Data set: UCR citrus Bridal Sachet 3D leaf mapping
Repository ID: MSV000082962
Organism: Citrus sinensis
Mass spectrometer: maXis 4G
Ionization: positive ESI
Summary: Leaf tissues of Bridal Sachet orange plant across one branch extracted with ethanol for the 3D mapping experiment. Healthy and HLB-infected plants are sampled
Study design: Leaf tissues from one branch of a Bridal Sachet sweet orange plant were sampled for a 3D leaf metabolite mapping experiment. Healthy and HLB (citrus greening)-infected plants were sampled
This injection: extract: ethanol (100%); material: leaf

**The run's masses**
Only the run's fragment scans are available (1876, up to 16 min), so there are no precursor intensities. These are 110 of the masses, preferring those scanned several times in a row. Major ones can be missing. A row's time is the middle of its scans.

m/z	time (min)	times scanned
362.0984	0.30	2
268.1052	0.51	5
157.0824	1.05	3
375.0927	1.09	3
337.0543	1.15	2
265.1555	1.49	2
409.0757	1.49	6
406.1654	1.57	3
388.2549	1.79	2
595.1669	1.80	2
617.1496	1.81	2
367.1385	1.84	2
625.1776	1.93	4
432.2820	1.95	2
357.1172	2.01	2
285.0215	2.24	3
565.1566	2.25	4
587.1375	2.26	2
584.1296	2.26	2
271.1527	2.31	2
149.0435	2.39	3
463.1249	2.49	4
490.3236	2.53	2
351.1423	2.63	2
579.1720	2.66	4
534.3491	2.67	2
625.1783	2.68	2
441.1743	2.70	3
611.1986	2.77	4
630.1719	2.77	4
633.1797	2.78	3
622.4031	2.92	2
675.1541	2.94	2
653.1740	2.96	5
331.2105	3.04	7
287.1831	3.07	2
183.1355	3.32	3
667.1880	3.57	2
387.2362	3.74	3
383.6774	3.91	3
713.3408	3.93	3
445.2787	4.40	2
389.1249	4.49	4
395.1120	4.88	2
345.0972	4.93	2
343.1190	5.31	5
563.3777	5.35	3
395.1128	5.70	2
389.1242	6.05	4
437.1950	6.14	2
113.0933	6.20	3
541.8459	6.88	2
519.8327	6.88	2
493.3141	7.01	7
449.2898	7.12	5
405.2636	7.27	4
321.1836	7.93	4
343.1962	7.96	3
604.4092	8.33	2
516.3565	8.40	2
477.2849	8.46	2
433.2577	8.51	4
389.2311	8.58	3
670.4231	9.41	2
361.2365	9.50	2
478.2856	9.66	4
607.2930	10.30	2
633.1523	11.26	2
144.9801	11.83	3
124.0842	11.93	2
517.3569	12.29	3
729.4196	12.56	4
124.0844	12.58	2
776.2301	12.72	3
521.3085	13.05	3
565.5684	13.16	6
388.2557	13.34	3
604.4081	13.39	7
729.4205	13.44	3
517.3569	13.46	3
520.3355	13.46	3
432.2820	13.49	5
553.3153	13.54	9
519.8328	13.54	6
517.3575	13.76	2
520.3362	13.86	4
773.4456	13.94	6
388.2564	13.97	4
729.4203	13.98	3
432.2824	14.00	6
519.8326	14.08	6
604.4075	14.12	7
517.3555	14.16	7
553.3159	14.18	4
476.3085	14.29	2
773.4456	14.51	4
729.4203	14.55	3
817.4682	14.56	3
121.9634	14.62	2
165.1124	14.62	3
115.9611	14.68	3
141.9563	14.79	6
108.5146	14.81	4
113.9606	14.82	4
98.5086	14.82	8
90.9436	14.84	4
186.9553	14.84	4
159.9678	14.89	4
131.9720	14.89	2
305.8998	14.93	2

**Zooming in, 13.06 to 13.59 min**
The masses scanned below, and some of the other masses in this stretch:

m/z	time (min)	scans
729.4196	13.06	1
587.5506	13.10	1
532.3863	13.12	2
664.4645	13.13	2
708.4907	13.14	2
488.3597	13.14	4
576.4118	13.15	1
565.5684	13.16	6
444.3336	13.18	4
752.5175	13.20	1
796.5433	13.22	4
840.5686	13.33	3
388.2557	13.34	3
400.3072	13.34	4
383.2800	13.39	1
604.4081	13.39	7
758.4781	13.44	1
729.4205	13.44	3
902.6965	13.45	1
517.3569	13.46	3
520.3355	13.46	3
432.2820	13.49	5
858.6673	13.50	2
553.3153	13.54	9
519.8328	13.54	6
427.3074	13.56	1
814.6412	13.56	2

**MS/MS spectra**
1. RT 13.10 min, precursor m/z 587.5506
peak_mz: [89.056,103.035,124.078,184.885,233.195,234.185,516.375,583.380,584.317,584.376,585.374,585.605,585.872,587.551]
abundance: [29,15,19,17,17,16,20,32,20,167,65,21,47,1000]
Composition C36H72N2NaO2+; not identified further. This ion alone may not settle the call.

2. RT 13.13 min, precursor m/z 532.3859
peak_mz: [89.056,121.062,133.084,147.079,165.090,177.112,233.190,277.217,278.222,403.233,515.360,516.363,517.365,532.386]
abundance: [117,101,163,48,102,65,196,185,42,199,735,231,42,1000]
Likely CC(C)(C)CC(C)(C)c1ccc(OCCOCCOCCOCCOCCOCCOCCO)cc1 (C28H50O8, [M+NH4]+).
Chance of each structure for C28H50O8 [M+NH4]+: CC(C)(C)CC(C)(C)c1ccc(OCCOCCOCCOCCOCCOCCOCCO)cc1: 0.76; CCCCCC(C)(C)c1ccc(OCCOCCOCCOCCOCCOCCOCCO)cc1: 0.04; something else: 0.20
Fragment ions: m/z 147.079 C10H11O+; m/z 165.090 C10H13O2+; m/z 277.217 C18H29O2+ (piece *CCOCCOc1ccc(C(C)(C)CC(C)(C)C)cc1); m/z 403.233 C20H35O8+ (piece *c1ccc(OCCOCCOCCOCCOCCOCCOCCO)cc1); m/z 515.360 C28H51O8+ (NH3 lost); m/z 532.386 precursor

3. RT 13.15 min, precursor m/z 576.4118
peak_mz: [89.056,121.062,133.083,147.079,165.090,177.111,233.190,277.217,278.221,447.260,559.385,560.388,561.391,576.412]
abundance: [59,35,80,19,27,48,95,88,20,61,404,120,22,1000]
Likely Anapoe-X-114, CC(C)(C)CC(C)(C)c1ccc(OCCOCCOCCOCCOCCOCCOCCOCCO)cc1 (C30H54O9, [M+NH4]+).
Chance of each structure for C30H54O9 [M+NH4]+: Anapoe-X-114, CC(C)(C)CC(C)(C)c1ccc(OCCOCCOCCOCCOCCOCCOCCOCCO)cc1: 0.75; CCCCCCCCc1ccc(OCCOCCOCCOCCOCCOCCOCCOCCO)cc1: 0.04; something else: 0.21
Fragment ions: m/z 147.079 C10H11O+; m/z 165.090 C10H13O2+; m/z 177.111 C8H17O4+ (piece *CCOCCOCCOCCO); m/z 277.217 C18H29O2+ (piece *CCOCCOc1ccc(C(C)(C)CC(C)(C)C)cc1); m/z 447.260 C22H39O9+ (piece *c1ccc(OCCOCCOCCOCCOCCOCCOCCOCCO)cc1); m/z 559.385 C30H55O9+ (NH3 lost); m/z 576.412 precursor

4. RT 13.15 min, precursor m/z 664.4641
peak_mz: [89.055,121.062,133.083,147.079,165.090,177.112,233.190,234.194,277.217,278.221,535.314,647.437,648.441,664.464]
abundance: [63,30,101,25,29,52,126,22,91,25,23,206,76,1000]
Tentatively Oxtoxynol-10, CC(C)(C)CC(C)(C)c1ccc(OCCOCCOCCOCCOCCOCCOCCOCCOCCOCCO)cc1 (C34H62O11, [M+NH4]+). Likely class: Benzene and substituted derivatives.
Chance of each structure for C34H62O11 [M+NH4]+: Oxtoxynol-10, CC(C)(C)CC(C)(C)c1ccc(OCCOCCOCCOCCOCCOCCOCCOCCOCCOCCO)cc1: 0.60; CCCCCCCCc1ccc(OCCOCCOCCOCCOCCOCCOCCOCCOCCOCCO)cc1: 0.10; CCCCCC(C)(C)c1ccc(OCCOCCOCCOCCOCCOCCOCCOCCOCCOCCO)cc1: 0.04; something else: 0.26
Fragment ions: m/z 147.079 C10H11O+; m/z 165.090 C10H13O2+; m/z 177.112 C8H17O4+; m/z 277.217 C18H29O2+; m/z 535.314 C26H47O11+; m/z 647.437 C34H63O11+ (NH3 lost); m/z 664.464 precursor

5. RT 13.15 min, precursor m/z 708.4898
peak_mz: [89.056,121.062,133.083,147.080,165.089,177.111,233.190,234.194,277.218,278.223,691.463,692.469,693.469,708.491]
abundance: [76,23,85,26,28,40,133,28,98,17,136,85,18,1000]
Tentatively Octoxynol-11, CC(C)(C)CC(C)(C)c1ccc(OCCOCCOCCOCCOCCOCCOCCOCCOCCOCCOCCO)cc1 (C36H66O12, [M+NH4]+).
Chance of each structure for C36H66O12 [M+NH4]+: Octoxynol-11, CC(C)(C)CC(C)(C)c1ccc(OCCOCCOCCOCCOCCOCCOCCOCCOCCOCCOCCO)cc1: 0.52; CCCCCCCCc1ccc(OCCOCCOCCOCCOCCOCCOCCOCCOCCOCCOCCO)cc1: 0.11; something else: 0.37
Fragment ions: m/z 147.080 C10H11O+; m/z 177.111 C8H17O4+; m/z 691.463 C36H67O12+ (NH3 lost); m/z 708.491 precursor

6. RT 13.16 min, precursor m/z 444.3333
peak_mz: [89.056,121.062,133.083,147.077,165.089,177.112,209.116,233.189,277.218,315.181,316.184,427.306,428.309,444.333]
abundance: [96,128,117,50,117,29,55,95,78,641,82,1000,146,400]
Likely CC(C)(C)CC(C)(C)c1ccc(OCCOCCOCCOCCOCCO)cc1 (C24H42O6, [M+NH4]+). Likely class: Benzene and substituted derivatives.
Chance of each structure for C24H42O6 [M+NH4]+: CC(C)(C)CC(C)(C)c1ccc(OCCOCCOCCOCCOCCO)cc1: 0.75; CCCCCC(C)(C)c1ccc(OCCOCCOCCOCCOCCO)cc1: 0.05; something else: 0.20
Fragment ions: m/z 165.089 C10H13O2+; m/z 209.116 C12H17O3+; m/z 315.181 C16H27O6+ (piece *c1ccc(OCCOCCOCCOCCOCCO)cc1); m/z 427.306 C24H43O6+ (NH3 lost); m/z 444.333 precursor

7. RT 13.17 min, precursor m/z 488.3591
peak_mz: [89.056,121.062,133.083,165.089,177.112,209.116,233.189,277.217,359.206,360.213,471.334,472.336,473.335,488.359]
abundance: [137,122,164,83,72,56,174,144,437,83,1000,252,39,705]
Likely CC(C)(C)CC(C)(C)c1ccc(OCCOCCOCCOCCOCCOCCO)cc1 (C26H46O7, [M+NH4]+).
Chance of each structure for C26H46O7 [M+NH4]+: CC(C)(C)CC(C)(C)c1ccc(OCCOCCOCCOCCOCCOCCO)cc1: 0.76; something else: 0.24
Fragment ions: m/z 165.089 C10H13O2+; m/z 209.116 C12H17O3+; m/z 359.206 C18H31O7+ (piece *c1ccc(OCCOCCOCCOCCOCCOCCO)cc1); m/z 471.334 C26H47O7+ (NH3 lost); m/z 488.359 precursor

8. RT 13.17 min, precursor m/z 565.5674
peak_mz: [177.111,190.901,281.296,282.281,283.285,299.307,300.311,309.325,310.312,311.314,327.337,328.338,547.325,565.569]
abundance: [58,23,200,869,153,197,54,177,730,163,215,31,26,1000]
Composition C36H73N2O2+; not identified further.
Fragment ions: m/z 281.296 C18H37N2+; m/z 299.307 C18H39N2O+; m/z 309.325 C20H41N2+; m/z 310.312 C20H40NO+; m/z 327.337 C20H43N2O+; m/z 565.569 precursor

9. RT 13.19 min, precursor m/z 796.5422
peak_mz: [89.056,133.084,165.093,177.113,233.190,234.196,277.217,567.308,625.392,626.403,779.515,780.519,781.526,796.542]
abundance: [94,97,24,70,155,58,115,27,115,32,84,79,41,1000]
Ion formula probably C40H78NO14+.
Fragment ions: m/z 177.113 C8H17O4+; m/z 277.217 C18H29O2+; m/z 626.403 C30H60NO12+; m/z 779.515 C40H75O14+ (NH3 lost); m/z 796.542 precursor

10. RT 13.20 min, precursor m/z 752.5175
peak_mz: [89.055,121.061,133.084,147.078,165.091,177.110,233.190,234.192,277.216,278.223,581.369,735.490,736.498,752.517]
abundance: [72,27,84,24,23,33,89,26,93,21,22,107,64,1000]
Tentatively CC(C)(C)CC(C)(C)c1ccc(OCCOCCOCCOCCOCCOCCOCCOCCOCCOCCOCCOCCO)cc1 or a related isomer (C38H70O13, [M+NH4]+).
Chance of each structure for C38H70O13 [M+NH4]+: CC(C)(C)CC(C)(C)c1ccc(OCCOCCOCCOCCOCCOCCOCCOCCOCCOCCOCCOCCO)cc1: 0.47; CCCCCCCCc1ccc(OCCOCCOCCOCCOCCOCCOCCOCCOCCOCCOCCOCCO)cc1: 0.12; something else: 0.41
Fragment ions: m/z 165.091 C10H13O2+; m/z 177.110 C8H17O4+; m/z 277.216 C18H29O2+; m/z 735.490 C38H71O13+ (NH3 lost); m/z 752.517 precursor

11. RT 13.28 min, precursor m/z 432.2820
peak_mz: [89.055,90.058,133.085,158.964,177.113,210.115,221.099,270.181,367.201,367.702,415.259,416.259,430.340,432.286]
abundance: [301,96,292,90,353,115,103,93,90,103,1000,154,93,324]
Composition C18H42NO10+; not identified further. This scan alone may not settle the call.

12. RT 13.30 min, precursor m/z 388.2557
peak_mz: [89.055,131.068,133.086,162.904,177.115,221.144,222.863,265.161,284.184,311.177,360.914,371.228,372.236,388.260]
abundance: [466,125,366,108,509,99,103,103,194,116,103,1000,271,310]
Composition C16H38NO9+; not identified further. This scan alone may not settle the call.
Fragment ions: m/z 284.184 C15H26NO4+; m/z 371.228 C16H35O9+ (NH3 lost)

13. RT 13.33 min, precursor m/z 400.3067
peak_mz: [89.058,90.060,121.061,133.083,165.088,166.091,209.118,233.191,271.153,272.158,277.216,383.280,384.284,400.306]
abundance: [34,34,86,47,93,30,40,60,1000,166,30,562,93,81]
Tentatively Triton X-45(n=4), CC(C)(C)CC(C)(C)c1ccc(OCCOCCOCCOCCO)cc1 (C22H38O5, [M+NH4]+).
Chance of each structure for C22H38O5 [M+NH4]+: Triton X-45(n=4), CC(C)(C)CC(C)(C)c1ccc(OCCOCCOCCOCCO)cc1: 0.67; CCCCCC(C)(C)c1ccc(OCCOCCOCCOCCO)cc1: 0.03; something else: 0.30
Fragment ions: m/z 209.118 C12H17O3+; m/z 271.153 C14H23O5+; m/z 383.280 C22H39O5+ (NH3 lost); m/z 400.306 precursor

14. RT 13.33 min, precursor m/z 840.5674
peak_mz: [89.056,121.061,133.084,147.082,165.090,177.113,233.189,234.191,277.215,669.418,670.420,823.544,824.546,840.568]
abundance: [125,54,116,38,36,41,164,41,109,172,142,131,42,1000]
Ion formula probably C42H82NO15+.

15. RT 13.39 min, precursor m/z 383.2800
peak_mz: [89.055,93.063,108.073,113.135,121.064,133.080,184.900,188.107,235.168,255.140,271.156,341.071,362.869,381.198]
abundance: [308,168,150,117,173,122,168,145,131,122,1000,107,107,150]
Composition C22H39O5+; not identified further. Much of the strong signal is not assigned to this ion.

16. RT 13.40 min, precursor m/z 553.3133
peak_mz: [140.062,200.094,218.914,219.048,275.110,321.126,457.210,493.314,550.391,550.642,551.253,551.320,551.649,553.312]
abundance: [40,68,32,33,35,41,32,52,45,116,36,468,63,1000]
Ion formula probably C28H50KO8+. This ion alone may not settle the call.

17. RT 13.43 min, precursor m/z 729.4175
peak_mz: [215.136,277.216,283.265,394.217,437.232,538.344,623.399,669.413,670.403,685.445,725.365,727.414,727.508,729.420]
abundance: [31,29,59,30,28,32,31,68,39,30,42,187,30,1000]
Composition C36H66KO12+; not identified further. This ion alone may not settle the call.

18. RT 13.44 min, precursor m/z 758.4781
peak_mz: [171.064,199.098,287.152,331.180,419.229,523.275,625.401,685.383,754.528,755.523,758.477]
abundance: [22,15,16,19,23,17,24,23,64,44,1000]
Ion formula probably C32H72NO18+. This ion alone may not settle the call.

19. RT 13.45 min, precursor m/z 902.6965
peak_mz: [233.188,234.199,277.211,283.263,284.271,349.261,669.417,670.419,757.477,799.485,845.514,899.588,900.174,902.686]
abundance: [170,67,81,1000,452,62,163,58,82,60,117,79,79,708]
Tentatively CCCCCCCCCCCCCCCC(=O)OCCOCCOCCOCCOCCOCCOCCOCCOCCOCCOc1ccc(CCCCCCCC)cc1 or a related isomer (C50H92O12, [M+NH4]+). This scan alone may not settle the call.
Fragment ions: m/z 283.263 C18H35O2+; m/z 902.686 precursor

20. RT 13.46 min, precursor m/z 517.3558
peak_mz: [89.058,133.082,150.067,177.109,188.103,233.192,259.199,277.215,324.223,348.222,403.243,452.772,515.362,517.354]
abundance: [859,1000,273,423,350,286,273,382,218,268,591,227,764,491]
Ion formula probably C28H51O8+. What was isolated is the M+2 isotope of that ion.

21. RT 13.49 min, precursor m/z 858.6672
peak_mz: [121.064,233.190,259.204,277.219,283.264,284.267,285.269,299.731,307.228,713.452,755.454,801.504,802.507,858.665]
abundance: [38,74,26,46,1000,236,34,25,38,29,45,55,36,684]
Tentatively CCCCCCCCCCCCCCCC(=O)OCCOCCOCCOCCOCCOCCOCCOCCOCCOc1ccc(CCCCCCCC)cc1 or a related isomer (C48H88O11, [M+NH4]+).
Chance of each structure for C48H88O11 [M+NH4]+: CCCCCCCCCCCCCCCC(=O)OCCOCCOCCOCCOCCOCCOCCOCCOCCOc1ccc(CCCCCCCC)cc1: 0.43; CCCCCCCCCCCCCCCC(=O)OCCOCCOCCOCCOCCOCCOCCOCCOCCOc1ccc(C(C)(C)CC(C)(C)C)cc1 (in silico): 0.03; something else: 0.54
Fragment ions: m/z 283.264 C18H35O2+; m/z 858.665 precursor

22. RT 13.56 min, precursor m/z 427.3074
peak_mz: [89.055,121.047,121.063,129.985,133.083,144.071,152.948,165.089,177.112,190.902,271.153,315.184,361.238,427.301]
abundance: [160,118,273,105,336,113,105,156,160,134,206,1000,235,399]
Ion formula probably C24H43O6+. This ion alone may not settle the call. Much of the strong signal is not assigned to this ion.

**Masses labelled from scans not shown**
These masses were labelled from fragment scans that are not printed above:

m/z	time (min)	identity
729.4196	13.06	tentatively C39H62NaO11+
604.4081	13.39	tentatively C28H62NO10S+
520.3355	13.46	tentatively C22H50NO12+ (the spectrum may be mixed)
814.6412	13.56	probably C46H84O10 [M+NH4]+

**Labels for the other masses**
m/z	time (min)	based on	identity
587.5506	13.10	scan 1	probably C36H72N2NaO2+
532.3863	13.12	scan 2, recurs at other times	likely CC(C)(C)CC(C)(C)c1ccc(OCCOCCOCCOCCOCCOCCOCCO)cc1, C28H50O8 [M+NH4]+, usually a lab contaminant (perhaps background, or a peak's tail)
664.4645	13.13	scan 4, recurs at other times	tentatively Oxtoxynol-10, C34H62O11 [M+NH4]+, usually a lab contaminant (perhaps background, or a peak's tail)
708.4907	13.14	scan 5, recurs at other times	tentatively Octoxynol-11, C36H66O12 [M+NH4]+, usually a lab contaminant (perhaps background, or a peak's tail)
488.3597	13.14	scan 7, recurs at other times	likely CC(C)(C)CC(C)(C)c1ccc(OCCOCCOCCOCCOCCOCCO)cc1, C26H46O7 [M+NH4]+, usually a lab contaminant (perhaps background, or a peak's tail)
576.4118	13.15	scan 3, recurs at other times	likely Anapoe-X-114, C30H54O9 [M+NH4]+, usually a lab contaminant (perhaps background, or a peak's tail)
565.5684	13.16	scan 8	C36H73N2O2+
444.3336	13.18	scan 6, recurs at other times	likely CC(C)(C)CC(C)(C)c1ccc(OCCOCCOCCOCCOCCO)cc1, C24H42O6 [M+NH4]+, usually a lab contaminant (perhaps background, or a peak's tail)
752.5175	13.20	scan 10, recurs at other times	tentatively CC(C)(C)CC(C)(C)c1ccc(OCCOCCOCCOCCOCCOCCOCCOCCOCCOCCOCCOCCO)cc1 or an isomer, C38H70O13 [M+NH4]+, usually a lab contaminant (perhaps background, or a peak's tail)
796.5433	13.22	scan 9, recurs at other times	tentatively C40H78NO14+ (perhaps background, or a peak's tail)
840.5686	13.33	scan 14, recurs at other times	tentatively C42H82NO15+ (perhaps background, or a peak's tail)
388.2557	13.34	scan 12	probably C16H38NO9+
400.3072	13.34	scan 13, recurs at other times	tentatively Triton X-45(n=4), C22H38O5 [M+NH4]+, usually a lab contaminant (perhaps background, or a peak's tail)
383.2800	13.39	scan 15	probably C22H39O5+ (the spectrum may be mixed)
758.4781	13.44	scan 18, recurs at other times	tentatively C32H72NO18+ (perhaps background, or a peak's tail)
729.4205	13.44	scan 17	probably C36H66KO12+
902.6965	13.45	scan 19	tentatively CCCCCCCCCCCCCCCC(=O)OCCOCCOCCOCCOCCOCCOCCOCCOCCOCCOc1ccc(CCCCCCCC)cc1 or an isomer, C50H92O12 [M+NH4]+, usually a lab contaminant
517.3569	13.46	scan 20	perhaps an isotope peak of C28H51O8+
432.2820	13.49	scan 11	probably C18H42NO10+
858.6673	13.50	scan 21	tentatively CCCCCCCCCCCCCCCC(=O)OCCOCCOCCOCCOCCOCCOCCOCCOCCOc1ccc(CCCCCCCC)cc1 or an isomer, C48H88O11 [M+NH4]+, usually a lab contaminant
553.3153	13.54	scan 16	tentatively C28H50KO8+
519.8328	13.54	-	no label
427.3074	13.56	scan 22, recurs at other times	tentatively C24H43O6+ (the spectrum may be mixed) (perhaps background, or a peak's tail)